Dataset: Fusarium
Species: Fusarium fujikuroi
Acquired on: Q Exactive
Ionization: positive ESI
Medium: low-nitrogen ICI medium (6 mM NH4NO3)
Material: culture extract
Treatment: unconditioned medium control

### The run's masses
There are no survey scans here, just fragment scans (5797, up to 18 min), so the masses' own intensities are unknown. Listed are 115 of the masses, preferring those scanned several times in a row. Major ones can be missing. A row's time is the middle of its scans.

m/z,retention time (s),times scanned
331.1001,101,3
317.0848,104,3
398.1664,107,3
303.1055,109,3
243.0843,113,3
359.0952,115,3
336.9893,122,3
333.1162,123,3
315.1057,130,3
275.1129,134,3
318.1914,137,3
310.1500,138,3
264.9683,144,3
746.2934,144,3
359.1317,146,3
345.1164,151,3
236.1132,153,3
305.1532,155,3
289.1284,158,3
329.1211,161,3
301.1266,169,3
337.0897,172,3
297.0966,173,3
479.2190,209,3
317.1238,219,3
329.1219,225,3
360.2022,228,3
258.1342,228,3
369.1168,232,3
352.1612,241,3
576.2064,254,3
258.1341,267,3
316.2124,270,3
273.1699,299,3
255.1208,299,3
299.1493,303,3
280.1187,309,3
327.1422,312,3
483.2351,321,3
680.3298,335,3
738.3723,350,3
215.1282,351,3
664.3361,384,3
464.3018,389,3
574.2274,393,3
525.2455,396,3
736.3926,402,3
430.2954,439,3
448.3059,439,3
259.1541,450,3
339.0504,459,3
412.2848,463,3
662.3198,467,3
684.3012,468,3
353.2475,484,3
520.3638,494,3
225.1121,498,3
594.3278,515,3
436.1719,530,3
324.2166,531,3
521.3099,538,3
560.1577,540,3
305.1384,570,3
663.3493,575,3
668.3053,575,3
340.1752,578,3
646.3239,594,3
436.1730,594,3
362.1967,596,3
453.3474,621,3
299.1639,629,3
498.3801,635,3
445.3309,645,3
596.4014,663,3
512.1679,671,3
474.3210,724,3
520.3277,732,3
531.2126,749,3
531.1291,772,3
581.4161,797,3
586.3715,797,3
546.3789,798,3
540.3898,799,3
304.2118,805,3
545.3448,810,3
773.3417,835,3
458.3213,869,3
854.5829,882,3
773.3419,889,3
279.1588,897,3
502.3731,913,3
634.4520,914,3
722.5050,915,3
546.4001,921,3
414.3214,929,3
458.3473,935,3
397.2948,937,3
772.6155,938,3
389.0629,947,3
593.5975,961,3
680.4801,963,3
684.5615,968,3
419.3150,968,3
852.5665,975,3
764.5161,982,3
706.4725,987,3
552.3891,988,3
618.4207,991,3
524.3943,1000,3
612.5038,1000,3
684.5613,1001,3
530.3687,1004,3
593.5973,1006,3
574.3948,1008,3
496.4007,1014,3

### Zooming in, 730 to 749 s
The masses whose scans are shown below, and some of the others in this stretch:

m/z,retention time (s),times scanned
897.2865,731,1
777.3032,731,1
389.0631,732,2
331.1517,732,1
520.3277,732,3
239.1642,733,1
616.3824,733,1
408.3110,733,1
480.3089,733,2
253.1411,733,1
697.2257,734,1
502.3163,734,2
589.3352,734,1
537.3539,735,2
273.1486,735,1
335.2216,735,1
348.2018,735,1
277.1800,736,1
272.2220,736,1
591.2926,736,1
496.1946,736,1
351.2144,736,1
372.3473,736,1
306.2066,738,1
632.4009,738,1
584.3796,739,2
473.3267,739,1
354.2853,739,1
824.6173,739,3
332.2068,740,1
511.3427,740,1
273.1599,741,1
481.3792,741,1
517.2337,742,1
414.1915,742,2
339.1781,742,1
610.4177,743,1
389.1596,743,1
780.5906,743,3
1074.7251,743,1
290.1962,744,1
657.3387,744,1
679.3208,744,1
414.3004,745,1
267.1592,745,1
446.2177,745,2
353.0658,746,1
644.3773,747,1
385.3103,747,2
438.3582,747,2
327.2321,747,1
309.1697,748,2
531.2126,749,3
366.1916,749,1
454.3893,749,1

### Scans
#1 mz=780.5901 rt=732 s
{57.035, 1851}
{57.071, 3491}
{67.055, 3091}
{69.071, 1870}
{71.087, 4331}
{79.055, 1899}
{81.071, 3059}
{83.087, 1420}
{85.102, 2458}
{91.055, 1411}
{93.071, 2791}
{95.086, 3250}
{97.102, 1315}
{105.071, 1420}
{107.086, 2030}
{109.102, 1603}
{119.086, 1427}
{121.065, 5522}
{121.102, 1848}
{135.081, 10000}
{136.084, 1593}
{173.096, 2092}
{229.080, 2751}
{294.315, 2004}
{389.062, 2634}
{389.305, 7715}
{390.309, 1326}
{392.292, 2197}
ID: Ion formula C45H83NO7P+; adduct and structure open.
Peak assignments: 57.035 C3H5O+; 57.071 C4H9+; 67.055 C5H7+; 69.071 C5H9+; 71.087 C5H11+; 79.055 C6H7+; 81.071 C6H9+; 83.087 C6H11+; 85.102 C6H13+; 91.055 C7H7+; 93.071 C7H9+; 95.086 C7H11+; 97.102 C7H13+; 105.071 C8H9+; 107.086 C8H11+; 109.102 C8H13+; 119.086 C9H11+; 121.065 C8H9O+; 121.102 C9H13+; 135.081 C9H11O+; 173.096 C12H13O+; 294.315 C20H40N+; 389.305 C25H41O3+; 392.292 C20H43NO4P+

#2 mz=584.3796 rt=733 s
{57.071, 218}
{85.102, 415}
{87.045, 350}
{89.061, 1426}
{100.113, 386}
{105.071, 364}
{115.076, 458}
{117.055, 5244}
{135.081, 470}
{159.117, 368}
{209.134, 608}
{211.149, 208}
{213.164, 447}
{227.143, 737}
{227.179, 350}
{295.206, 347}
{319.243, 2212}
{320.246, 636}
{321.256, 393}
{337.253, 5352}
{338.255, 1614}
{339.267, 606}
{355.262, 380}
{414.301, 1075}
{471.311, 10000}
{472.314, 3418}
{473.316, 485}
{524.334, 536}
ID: Ion C31H54NO9+, likely [M+NH4]+ of C31H50O9; structure open.
Peak assignments: 85.102 C6H13+; 115.076 C6H11O2+; 117.055 C5H9O3+; 135.081 C9H11O+; 209.134 C16H17+; 213.164 C16H21+; 227.143 C16H19O+; 319.243 C24H31+; 471.311 C29H43O5+

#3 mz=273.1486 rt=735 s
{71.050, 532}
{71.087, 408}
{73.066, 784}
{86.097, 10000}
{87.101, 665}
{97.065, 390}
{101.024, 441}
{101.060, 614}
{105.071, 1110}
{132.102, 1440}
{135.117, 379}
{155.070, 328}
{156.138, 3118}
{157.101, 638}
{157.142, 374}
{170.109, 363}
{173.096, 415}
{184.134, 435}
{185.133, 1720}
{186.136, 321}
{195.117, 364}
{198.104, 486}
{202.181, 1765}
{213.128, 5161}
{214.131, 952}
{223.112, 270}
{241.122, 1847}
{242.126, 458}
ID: Losses from the precursor: CH4O to 241.122, C2H4O2 to 213.128. Small ions: 157.101 C12H13+, 105.071 C8H9+, 101.060 C5H9O2+, 86.097 C5H12N+, 73.066 C4H9O+, 71.050 C4H7O+.

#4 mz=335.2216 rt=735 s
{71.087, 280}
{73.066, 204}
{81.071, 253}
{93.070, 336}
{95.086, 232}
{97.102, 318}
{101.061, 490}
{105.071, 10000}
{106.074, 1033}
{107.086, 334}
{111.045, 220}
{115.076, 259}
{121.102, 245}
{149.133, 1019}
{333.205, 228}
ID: Ion C20H31O4+, likely [M+H]+ of C20H30O4; structure open.
Peak assignments: 101.061 C5H9O2+; 105.071 C8H9+; 149.133 C11H17+ (loss of C9H14O4)
Ranked candidates for C20H30O4 [M+H]+: O=C(O)CCCCCCCCCCC(=O)OCCc1ccccc1 (in silico) 0.08; 1-O-hexyl 6-O-(2-phenylethyl) hexanedioate, CCCCCCOC(=O)CCCCC(=O)OCCc1ccccc1 0.05; none of these 0.87

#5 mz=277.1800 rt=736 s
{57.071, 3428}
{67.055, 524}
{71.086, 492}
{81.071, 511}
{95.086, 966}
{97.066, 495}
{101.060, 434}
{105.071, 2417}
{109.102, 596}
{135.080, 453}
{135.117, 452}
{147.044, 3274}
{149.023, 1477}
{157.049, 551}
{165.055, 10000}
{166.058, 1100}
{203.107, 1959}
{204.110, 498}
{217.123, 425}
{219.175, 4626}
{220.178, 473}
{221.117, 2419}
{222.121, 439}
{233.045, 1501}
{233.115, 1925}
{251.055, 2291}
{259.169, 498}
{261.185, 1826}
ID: Ion formula C17H25O3+; adduct and structure open.
Peak assignments: 57.071 C4H9+; 67.055 C5H7+; 71.086 C5H11+; 81.071 C6H9+ (loss of C11H16O3); 95.086 C7H11+ (loss of C10H14O3); 97.066 C6H9O+ (loss of C11H16O2); 101.060 C5H9O2+ (loss of C12H16O); 105.071 C8H9+ (loss of C9H16O3); 109.102 C8H13+ (loss of C9H12O3); 135.080 C9H11O+ (loss of C8H14O2); 135.117 C10H15+ (loss of C7H10O3); 147.044 C9H7O2+ (loss of C8H18O); 149.023 C8H5O3+ (loss of C9H20); 165.055 C9H9O3+ (loss of C8H16); 203.107 C13H15O2+ (loss of C4H10O); 217.123 C14H17O2+ (loss of C3H8O); 219.175 C15H23O+ (loss of C2H2O2); 221.117 C13H17O3+ (loss of C4H8); 259.169 C17H23O2+ (loss of H2O)

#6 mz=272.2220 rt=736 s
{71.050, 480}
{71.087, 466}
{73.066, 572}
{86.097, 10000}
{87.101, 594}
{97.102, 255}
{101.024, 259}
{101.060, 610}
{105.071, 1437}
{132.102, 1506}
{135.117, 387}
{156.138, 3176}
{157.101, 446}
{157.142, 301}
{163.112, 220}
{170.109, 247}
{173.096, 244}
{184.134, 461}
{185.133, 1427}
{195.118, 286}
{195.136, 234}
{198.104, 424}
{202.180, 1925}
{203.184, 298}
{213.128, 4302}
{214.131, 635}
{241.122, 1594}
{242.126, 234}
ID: Ion C15H30NO3+, likely [M+H]+ of C15H29NO3; structure open.
Peak assignments: 71.050 C4H7O+; 71.087 C5H11+; 73.066 C4H9O+ (loss of C11H21NO2); 86.097 C5H12N+ (loss of C10H18O3); 101.060 C5H9O2+ (loss of C10H21NO); 105.071 C8H9+; 132.102 C6H14NO2+ (loss of C9H16O); 156.138 C9H18NO+ (loss of C6H12O2); 184.134 C10H18NO2+ (loss of C5H12O); 202.180 C11H24NO2+ (loss of C4H6O)

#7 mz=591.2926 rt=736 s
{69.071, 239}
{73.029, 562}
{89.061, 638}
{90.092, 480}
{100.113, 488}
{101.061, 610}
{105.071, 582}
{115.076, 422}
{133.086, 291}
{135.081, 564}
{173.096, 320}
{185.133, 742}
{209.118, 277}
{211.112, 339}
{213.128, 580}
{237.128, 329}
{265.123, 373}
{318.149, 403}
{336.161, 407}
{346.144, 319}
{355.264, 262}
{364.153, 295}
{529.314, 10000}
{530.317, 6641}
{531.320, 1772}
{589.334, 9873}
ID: Small ions: 105.071 C8H9+, 101.061 C5H9O2+, 89.061 C4H9O2+, 73.029 C3H5O2+.

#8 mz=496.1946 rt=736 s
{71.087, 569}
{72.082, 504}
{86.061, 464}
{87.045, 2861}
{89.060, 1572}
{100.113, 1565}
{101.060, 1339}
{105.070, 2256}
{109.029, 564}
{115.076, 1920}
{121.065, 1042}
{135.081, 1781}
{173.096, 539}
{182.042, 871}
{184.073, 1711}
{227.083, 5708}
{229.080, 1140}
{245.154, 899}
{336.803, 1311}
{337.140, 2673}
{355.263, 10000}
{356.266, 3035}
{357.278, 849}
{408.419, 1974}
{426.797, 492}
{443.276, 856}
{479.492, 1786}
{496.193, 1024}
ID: Tentative composition C25H31NNaO8+. Another ion of the same compound would help confirm this.
Peak assignments: 71.087 C5H11+; 72.082 C4H10N+; 86.061 C4H8NO+; 87.045 C4H7O2+; 89.060 C4H9O2+; 100.113 C6H14N+; 101.060 C5H9O2+; 105.070 C8H9+; 109.029 C6H5O2+; 115.076 C6H11O2+; 121.065 C8H9O+; 135.081 C9H11O+; 173.096 C12H13O+; 182.042 C6H9NNaO4+; 245.154 C16H21O2+; 496.193 C25H31NNaO8+ precursor

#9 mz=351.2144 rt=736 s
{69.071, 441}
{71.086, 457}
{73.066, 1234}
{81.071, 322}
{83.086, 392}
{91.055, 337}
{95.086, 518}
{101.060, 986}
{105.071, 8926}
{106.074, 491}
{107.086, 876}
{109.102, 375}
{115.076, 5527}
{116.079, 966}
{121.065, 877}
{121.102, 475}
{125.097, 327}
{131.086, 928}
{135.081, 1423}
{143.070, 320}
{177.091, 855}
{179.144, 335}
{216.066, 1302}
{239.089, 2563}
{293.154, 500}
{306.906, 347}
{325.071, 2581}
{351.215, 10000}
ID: Small ions: 131.086 C10H11+, 121.102 C9H13+, 107.086 C8H11+, 105.071 C8H9+, 101.060 C5H9O2+, 95.086 C7H11+, 73.066 C4H9O+, 71.086 C5H11+.

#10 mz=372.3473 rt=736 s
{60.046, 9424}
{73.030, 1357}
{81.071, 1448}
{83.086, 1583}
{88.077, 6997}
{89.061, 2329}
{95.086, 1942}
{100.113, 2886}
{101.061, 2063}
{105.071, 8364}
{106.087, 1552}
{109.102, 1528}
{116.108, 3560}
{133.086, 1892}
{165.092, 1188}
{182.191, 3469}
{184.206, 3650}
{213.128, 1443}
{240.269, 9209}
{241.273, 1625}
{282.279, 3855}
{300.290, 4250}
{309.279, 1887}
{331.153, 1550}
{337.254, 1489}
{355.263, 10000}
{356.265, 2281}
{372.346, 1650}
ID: Tentative composition C22H46NO3+.
Peak assignments: 60.046 C2H6NO+; 73.030 C3H5O2+; 81.071 C6H9+; 83.086 C6H11+; 88.077 C4H10NO+; 95.086 C7H11+; 100.113 C6H14N+; 101.061 C5H9O2+; 105.071 C8H9+; 106.087 C4H12NO2+; 109.102 C8H13+; 116.108 C6H14NO+; 182.191 C12H24N+ (loss of C10H22O3); 184.206 C12H26N+ (loss of C10H20O3); 240.269 C16H34N+ (loss of C6H12O3); 282.279 C18H36NO+ (loss of C4H10O2); 300.290 C18H38NO2+ (loss of C4H8O); 309.279 C20H37O2+; 372.346 C22H46NO3+ precursor

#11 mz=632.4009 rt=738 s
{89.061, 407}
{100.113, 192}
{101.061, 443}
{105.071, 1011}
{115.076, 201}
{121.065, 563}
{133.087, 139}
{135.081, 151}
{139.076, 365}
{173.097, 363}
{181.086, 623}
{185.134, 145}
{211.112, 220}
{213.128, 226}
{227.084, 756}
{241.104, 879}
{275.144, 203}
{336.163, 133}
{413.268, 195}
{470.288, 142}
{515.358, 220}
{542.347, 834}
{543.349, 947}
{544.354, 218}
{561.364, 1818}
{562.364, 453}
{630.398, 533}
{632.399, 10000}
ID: Tentative composition C31H55N5NaO7+. Another ion of the same compound would help confirm this.
Peak assignments: 100.113 C6H14N+; 101.061 C5H9O2+; 105.071 C8H9+; 115.076 C6H11O2+; 121.065 C8H9O+; 135.081 C9H11O+; 139.076 C8H11O2+; 173.097 C12H13O+; 181.086 C10H13O3+; 211.112 C15H15O+; 213.128 C15H17O+; 275.144 C20H19O+; 562.364 C29H48N5O6+; 632.399 C31H55N5NaO7+ precursor

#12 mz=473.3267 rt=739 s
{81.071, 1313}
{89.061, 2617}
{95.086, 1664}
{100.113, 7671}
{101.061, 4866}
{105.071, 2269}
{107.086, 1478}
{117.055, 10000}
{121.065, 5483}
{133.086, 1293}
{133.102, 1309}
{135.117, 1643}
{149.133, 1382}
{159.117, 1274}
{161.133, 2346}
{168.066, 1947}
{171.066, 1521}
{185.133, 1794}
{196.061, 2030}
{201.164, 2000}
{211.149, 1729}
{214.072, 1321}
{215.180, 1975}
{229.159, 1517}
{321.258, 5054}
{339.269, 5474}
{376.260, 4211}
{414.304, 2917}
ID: Small ions: 161.133 C12H17+, 159.117 C12H15+, 149.133 C11H17+, 135.117 C10H15+, 133.102 C10H13+, 121.065 C8H9O+, 117.055 C5H9O3+, 107.086 C8H11+, 105.071 C8H9+, 101.061 C5H9O2+, 100.113 C6H14N+, 95.086 C7H11+, 89.061 C4H9O2+, 81.071 C6H9+.

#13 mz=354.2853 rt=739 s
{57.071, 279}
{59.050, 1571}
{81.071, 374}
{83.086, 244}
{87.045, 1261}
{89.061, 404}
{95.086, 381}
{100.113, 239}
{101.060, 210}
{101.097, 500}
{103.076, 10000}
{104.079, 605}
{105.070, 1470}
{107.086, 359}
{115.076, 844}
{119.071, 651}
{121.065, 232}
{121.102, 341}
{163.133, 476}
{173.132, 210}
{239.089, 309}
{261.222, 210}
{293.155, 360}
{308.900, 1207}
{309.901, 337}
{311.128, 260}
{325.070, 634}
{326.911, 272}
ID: Ion C17H40NO6+, likely [M+NH4]+ of C17H36O6; structure open. Class: Organooxygen compounds.
Peak assignments: 59.050 C3H7O+; 87.045 C4H7O2+; 89.061 C4H9O2+; 101.097 C6H13O+; 103.076 C5H11O2+; 105.070 C8H9+; 115.076 C6H11O2+; 119.071 C5H11O3+; 163.133 C8H19O3+ (loss of C9H21NO3)
Ranked candidates for C17H36O6 [M+NH4]+: CCCCOCCOCCOCOCCOCCOCCCC 0.42; none of these 0.58

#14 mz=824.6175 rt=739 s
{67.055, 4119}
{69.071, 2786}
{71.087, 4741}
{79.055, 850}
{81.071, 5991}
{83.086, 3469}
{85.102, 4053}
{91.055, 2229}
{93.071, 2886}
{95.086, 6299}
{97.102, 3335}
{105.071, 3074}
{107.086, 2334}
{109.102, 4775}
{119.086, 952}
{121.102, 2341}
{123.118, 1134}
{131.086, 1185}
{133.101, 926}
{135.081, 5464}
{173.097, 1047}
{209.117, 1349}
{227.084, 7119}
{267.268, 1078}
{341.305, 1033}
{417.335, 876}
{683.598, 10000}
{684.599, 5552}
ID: Lipid: PE 42:4 (C47H86NO8P, [M+H]+). Sum composition; the individual chains are not resolved.
Peak assignments: 67.055 C5H7+; 69.071 C5H9+; 71.087 C5H11+; 79.055 C6H7+; 81.071 C6H9+; 83.086 C6H11+; 85.102 C6H13+; 91.055 C7H7+; 93.071 C7H9+; 95.086 C7H11+; 97.102 C7H13+; 105.071 C8H9+; 107.086 C8H11+; 109.102 C8H13+; 119.086 C9H11+; 121.102 C9H13+; 123.118 C9H15+; 131.086 C10H11+; 133.101 C10H13+; 135.081 C9H11O+; 173.097 C12H13O+; 209.117 C12H17O3+; 227.084 C11H16O3P+; 267.268 C18H35O+; 341.305 C21H41O3+; 683.598 C45H79O4+ (loss of C2H8NO4P)

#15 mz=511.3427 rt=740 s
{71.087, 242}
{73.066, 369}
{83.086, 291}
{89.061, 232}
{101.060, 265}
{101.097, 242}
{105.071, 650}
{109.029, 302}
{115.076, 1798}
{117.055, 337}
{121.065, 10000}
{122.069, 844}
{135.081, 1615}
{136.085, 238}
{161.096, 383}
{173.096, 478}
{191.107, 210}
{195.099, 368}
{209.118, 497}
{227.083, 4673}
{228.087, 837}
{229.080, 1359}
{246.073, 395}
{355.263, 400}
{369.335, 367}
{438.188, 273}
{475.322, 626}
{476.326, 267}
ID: Ion C32H47O5+, likely [M+H]+ of C32H46O5; structure open.
Peak assignments: 105.071 C8H9+; 115.076 C6H11O2+; 121.065 C8H9O+; 135.081 C9H11O+; 173.096 C12H13O+; 209.118 C12H17O3+; 355.263 C24H35O2+ (loss of C8H12O3); 475.322 C32H43O3+ (loss of 2 H2O)

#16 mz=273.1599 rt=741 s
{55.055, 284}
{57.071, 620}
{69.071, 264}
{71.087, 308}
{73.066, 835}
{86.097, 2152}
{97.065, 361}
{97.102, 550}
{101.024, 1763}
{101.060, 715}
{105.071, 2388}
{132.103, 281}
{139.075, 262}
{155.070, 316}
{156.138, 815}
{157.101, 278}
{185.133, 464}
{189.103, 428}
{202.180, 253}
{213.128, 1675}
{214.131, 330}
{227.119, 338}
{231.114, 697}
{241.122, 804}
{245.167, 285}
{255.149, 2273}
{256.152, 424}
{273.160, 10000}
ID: Ion C16H21N2O2+, likely [M+H]+ of C16H20N2O2; structure open.
Peak assignments: 55.055 C4H7+; 57.071 C4H9+; 69.071 C5H9+; 71.087 C5H11+; 73.066 C4H9O+; 86.097 C5H12N+ (loss of C11H9NO2); 97.065 C6H9O+ (loss of C10H12N2O); 97.102 C7H13+ (loss of C9H8N2O2); 101.060 C5H9O2+ (loss of C11H12N2); 105.071 C8H9+ (loss of C8H12N2O2); 132.103 C6H14NO2+ (loss of C10H7N); 139.075 C8H11O2+ (loss of C8H10N2); 157.101 C12H13+ (loss of C4H8N2O2); 185.133 C14H17+ (loss of C2H4N2O2); 189.103 C11H13N2O+ (loss of C5H8O); 213.128 C15H17O+ (loss of CH4N2O); 227.119 C14H15N2O+ (loss of C2H6O); 231.114 C13H15N2O2+ (loss of C3H6); 255.149 C16H19N2O+ (loss of H2O); 273.160 C16H21N2O2+ precursor

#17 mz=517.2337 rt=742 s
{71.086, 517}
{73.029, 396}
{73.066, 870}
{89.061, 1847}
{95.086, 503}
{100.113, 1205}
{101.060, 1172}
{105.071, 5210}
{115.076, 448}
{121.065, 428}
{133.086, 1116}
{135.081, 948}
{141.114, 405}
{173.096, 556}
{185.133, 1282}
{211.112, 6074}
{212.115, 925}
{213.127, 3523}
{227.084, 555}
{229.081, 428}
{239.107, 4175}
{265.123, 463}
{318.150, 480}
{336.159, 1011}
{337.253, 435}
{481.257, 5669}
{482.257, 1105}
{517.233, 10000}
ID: Losses from the precursor: HCl to 481.257. Small ions: 135.081 C9H11O+, 115.076 C6H11O2+, 105.071 C8H9+, 101.060 C5H9O2+, 100.113 C6H14N+, 95.086 C7H11+, 89.061 C4H9O2+, 73.066 C4H9O+, 73.029 C3H5O2+, 71.086 C5H11+.

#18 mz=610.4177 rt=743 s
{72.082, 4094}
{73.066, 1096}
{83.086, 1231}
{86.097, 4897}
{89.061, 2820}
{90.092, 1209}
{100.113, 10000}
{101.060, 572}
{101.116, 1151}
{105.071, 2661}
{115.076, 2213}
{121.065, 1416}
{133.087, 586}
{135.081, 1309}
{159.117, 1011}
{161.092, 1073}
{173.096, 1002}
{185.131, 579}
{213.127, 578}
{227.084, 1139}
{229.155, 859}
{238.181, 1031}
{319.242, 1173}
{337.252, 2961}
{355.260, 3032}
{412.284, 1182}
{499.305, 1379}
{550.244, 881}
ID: Ion C31H56N5O7+, likely [M+H]+ of C31H55N5O7; structure open.
Peak assignments: 72.082 C4H10N+; 73.066 C4H9O+; 83.086 C6H11+; 86.097 C5H12N+; 90.092 C4H12NO+; 100.113 C6H14N+; 101.060 C5H9O2+; 105.071 C8H9+; 115.076 C6H11O2+; 121.065 C8H9O+; 135.081 C9H11O+; 159.117 C12H15+; 161.092 C6H13N2O3+; 173.096 C12H13O+; 213.127 C15H17O+; 227.084 C13H11N2O2+; 229.155 C11H21N2O3+; 238.181 C14H24NO2+; 319.242 C24H31+; 337.252 C19H33N2O3+; 355.260 C19H35N2O4+

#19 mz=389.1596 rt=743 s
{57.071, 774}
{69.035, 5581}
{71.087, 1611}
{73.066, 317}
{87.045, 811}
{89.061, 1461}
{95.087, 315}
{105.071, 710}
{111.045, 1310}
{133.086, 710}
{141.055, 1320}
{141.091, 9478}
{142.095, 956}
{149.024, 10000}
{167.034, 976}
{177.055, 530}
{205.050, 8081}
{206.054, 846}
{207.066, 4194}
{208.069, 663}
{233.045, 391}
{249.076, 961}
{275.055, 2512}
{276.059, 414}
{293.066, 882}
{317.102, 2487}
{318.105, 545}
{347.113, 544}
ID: Formula candidates: C21H25O7+ 0.82. If right, neutral C21H24O7, [M+H]+. If C21H25O7+: fragment formulas: 347.113 C18H19O7+, 317.102 C17H17O6+, 293.066 C14H13O7+, 275.055 C14H11O6+, 249.076 C13H13O5+, 207.066 C11H11O4+, 205.050 C11H9O4+, 177.055 C10H9O3+, 167.034 C8H7O4+, 149.024 C8H5O3+, 141.091 C8H13O2+, 141.055 C7H9O3+, 133.086 C6H13O3+, 111.045 C6H7O2+, 105.071 C8H9+, 89.061 C4H9O2+, 87.045 C4H7O2+, 71.087 C5H11+, 69.035 C4H5O+, 57.071 C4H9+.

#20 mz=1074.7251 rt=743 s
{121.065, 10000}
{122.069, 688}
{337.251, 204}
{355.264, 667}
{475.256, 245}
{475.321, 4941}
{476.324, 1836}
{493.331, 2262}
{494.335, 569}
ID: Ion C64H100NO12+, likely [2M+NH4]+ of C32H48O6; structure open. Another ion of the same compound would help confirm this.
Peak assignments: 121.065 C8H9O+; 355.264 C24H35O2+; 475.321 C32H43O3+; 493.331 C32H45O4+

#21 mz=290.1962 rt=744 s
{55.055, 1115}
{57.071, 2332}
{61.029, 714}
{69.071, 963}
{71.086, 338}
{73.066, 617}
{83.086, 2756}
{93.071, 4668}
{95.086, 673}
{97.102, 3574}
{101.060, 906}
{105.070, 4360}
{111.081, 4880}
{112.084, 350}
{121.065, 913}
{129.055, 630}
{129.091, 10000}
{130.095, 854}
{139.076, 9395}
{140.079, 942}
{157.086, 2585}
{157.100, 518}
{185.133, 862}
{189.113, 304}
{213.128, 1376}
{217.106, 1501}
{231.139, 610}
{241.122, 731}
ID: Ion C14H28NO5+, likely [M+NH4]+ of C14H24O5; structure open.
Peak assignments: 57.071 C4H9+; 61.029 C2H5O2+; 69.071 C5H9+; 73.066 C4H9O+; 83.086 C6H11+; 93.071 C7H9+; 95.086 C7H11+ (loss of C7H17NO5); 97.102 C7H13+ (loss of C7H15NO5); 101.060 C5H9O2+ (loss of C9H19NO3); 105.070 C8H9+; 111.081 C7H11O+ (loss of C7H17NO4); 121.065 C8H9O+; 129.055 C6H9O3+ (loss of C8H19NO2); 129.091 C7H13O2+ (loss of C7H15NO3); 139.076 C8H11O2+; 157.086 C8H13O3+ (loss of C6H15NO2)

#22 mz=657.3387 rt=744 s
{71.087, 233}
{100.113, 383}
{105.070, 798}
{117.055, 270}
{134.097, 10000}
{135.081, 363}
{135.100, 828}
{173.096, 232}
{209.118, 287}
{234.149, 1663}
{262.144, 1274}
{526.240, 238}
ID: Small ions: 134.097 C9H12N+, 105.070 C8H9+.

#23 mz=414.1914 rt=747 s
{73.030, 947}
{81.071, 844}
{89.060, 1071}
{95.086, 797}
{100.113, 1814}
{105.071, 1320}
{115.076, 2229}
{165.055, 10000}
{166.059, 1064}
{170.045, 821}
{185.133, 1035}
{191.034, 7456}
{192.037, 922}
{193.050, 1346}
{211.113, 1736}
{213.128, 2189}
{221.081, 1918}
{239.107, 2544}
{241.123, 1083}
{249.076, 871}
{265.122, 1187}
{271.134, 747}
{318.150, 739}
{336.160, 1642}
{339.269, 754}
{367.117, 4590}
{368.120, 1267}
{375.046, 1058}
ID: Ion C23H28NO6+, likely [M+H]+ of C23H27NO6; structure open.
Peak assignments: 73.030 C3H5O2+; 81.071 C6H9+; 95.086 C7H11+; 100.113 C6H14N+; 105.071 C8H9+; 115.076 C6H11O2+; 165.055 C9H9O3+; 170.045 C7H8NO4+; 185.133 C14H17+; 191.034 C10H7O4+; 193.050 C10H9O4+; 211.113 C15H15O+; 213.128 C15H17O+; 221.081 C12H13O4+ (loss of C11H15NO2); 239.107 C16H15O2+ (loss of C7H13NO4); 241.123 C16H17O2+ (loss of C7H11NO4); 249.076 C13H13O5+ (loss of C10H15NO); 265.122 C18H17O2+ (loss of C5H11NO4); 271.134 C17H19O3+ (loss of C6H9NO3); 318.150 C21H20NO2+; 336.160 C21H22NO3+ (loss of C2H6O3)

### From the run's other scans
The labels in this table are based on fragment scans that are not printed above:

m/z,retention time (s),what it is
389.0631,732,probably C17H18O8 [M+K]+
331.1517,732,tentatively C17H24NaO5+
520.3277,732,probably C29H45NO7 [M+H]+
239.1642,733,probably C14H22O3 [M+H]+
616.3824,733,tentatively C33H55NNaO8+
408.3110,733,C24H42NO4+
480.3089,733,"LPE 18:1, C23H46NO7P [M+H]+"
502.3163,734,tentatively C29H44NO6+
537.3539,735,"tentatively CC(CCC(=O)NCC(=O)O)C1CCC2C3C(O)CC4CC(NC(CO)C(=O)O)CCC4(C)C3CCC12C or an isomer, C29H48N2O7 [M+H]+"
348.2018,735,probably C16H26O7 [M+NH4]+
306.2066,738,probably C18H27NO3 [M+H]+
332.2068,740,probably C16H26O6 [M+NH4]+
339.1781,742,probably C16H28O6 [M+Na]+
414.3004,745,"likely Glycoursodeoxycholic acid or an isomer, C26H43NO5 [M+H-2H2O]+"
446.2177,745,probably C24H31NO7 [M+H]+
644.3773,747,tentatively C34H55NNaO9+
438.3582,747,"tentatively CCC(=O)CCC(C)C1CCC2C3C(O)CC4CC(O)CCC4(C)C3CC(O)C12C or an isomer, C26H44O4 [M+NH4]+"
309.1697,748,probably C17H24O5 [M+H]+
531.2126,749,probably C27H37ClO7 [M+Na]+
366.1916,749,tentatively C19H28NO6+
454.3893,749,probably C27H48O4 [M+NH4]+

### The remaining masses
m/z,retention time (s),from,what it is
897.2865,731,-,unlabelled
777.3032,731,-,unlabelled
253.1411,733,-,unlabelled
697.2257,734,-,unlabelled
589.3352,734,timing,probably [M+Na]+ of the molecule that gives 584.3796 (C31H50O9)
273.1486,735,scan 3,unlabelled
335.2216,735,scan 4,probably C20H30O4 [M+H]+
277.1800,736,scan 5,C17H25O3+
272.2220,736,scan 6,probably C15H29NO3 [M+H]+
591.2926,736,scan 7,unlabelled
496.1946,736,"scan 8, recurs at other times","tentatively C25H31NNaO8+ (perhaps background, or a peak's tail)"
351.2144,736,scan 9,unlabelled
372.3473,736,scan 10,tentatively C22H46NO3+
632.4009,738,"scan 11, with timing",probably [M+Na]+ of the molecule that gives 610.4177 (C31H55N5O7)
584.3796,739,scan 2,probably C31H50O9 [M+NH4]+
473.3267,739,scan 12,unlabelled
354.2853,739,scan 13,probably C17H36O6 [M+NH4]+
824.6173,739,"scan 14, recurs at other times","PE 42:4, C47H86NO8P [M+H]+ (perhaps background, or a peak's tail)"
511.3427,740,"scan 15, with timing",probably [M+H-H2O]+ of the molecule that gives 1074.7251 (C32H48O6)
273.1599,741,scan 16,probably C16H20N2O2 [M+H]+
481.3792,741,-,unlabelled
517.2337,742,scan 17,unlabelled
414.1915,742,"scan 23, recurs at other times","probably C23H27NO6 [M+H]+ (perhaps background, or a peak's tail)"
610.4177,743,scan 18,probably C31H55N5O7 [M+H]+
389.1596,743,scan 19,unlabelled
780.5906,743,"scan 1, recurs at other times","C45H83NO7P+ (perhaps background, or a peak's tail)"
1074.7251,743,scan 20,probably C32H48O6 [2M+NH4]+
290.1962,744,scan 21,probably C14H24O5 [M+NH4]+
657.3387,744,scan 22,unlabelled
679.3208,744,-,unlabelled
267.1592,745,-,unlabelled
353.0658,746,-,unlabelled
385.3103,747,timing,probably [M+H-2H2O]+ of the molecule that gives 438.3582 (C26H44O4)
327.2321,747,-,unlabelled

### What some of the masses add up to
- At 739 s, 2 masses probably come from one molecule, C31H50O9: 584.3796 [M+NH4]+ and 589.3352 [M+Na]+.
- At 743 s, 2 masses probably come from one molecule, C31H55N5O7: 610.4177 [M+H]+ and 632.4009 [M+Na]+.
- At 743 s, 2 masses probably come from one molecule, C32H48O6: 1074.7251 [2M+NH4]+ and 511.3427 [M+H-H2O]+.
- At 747 s, 2 masses probably come from one molecule, tentatively CCC(=O)CCC(C)C1CCC2C3C(O)CC4CC(O)CCC4(C)C3CC(O)C12C or an isomer (C26H44O4): 438.3582 [M+NH4]+ and 385.3103 [M+H-2H2O]+.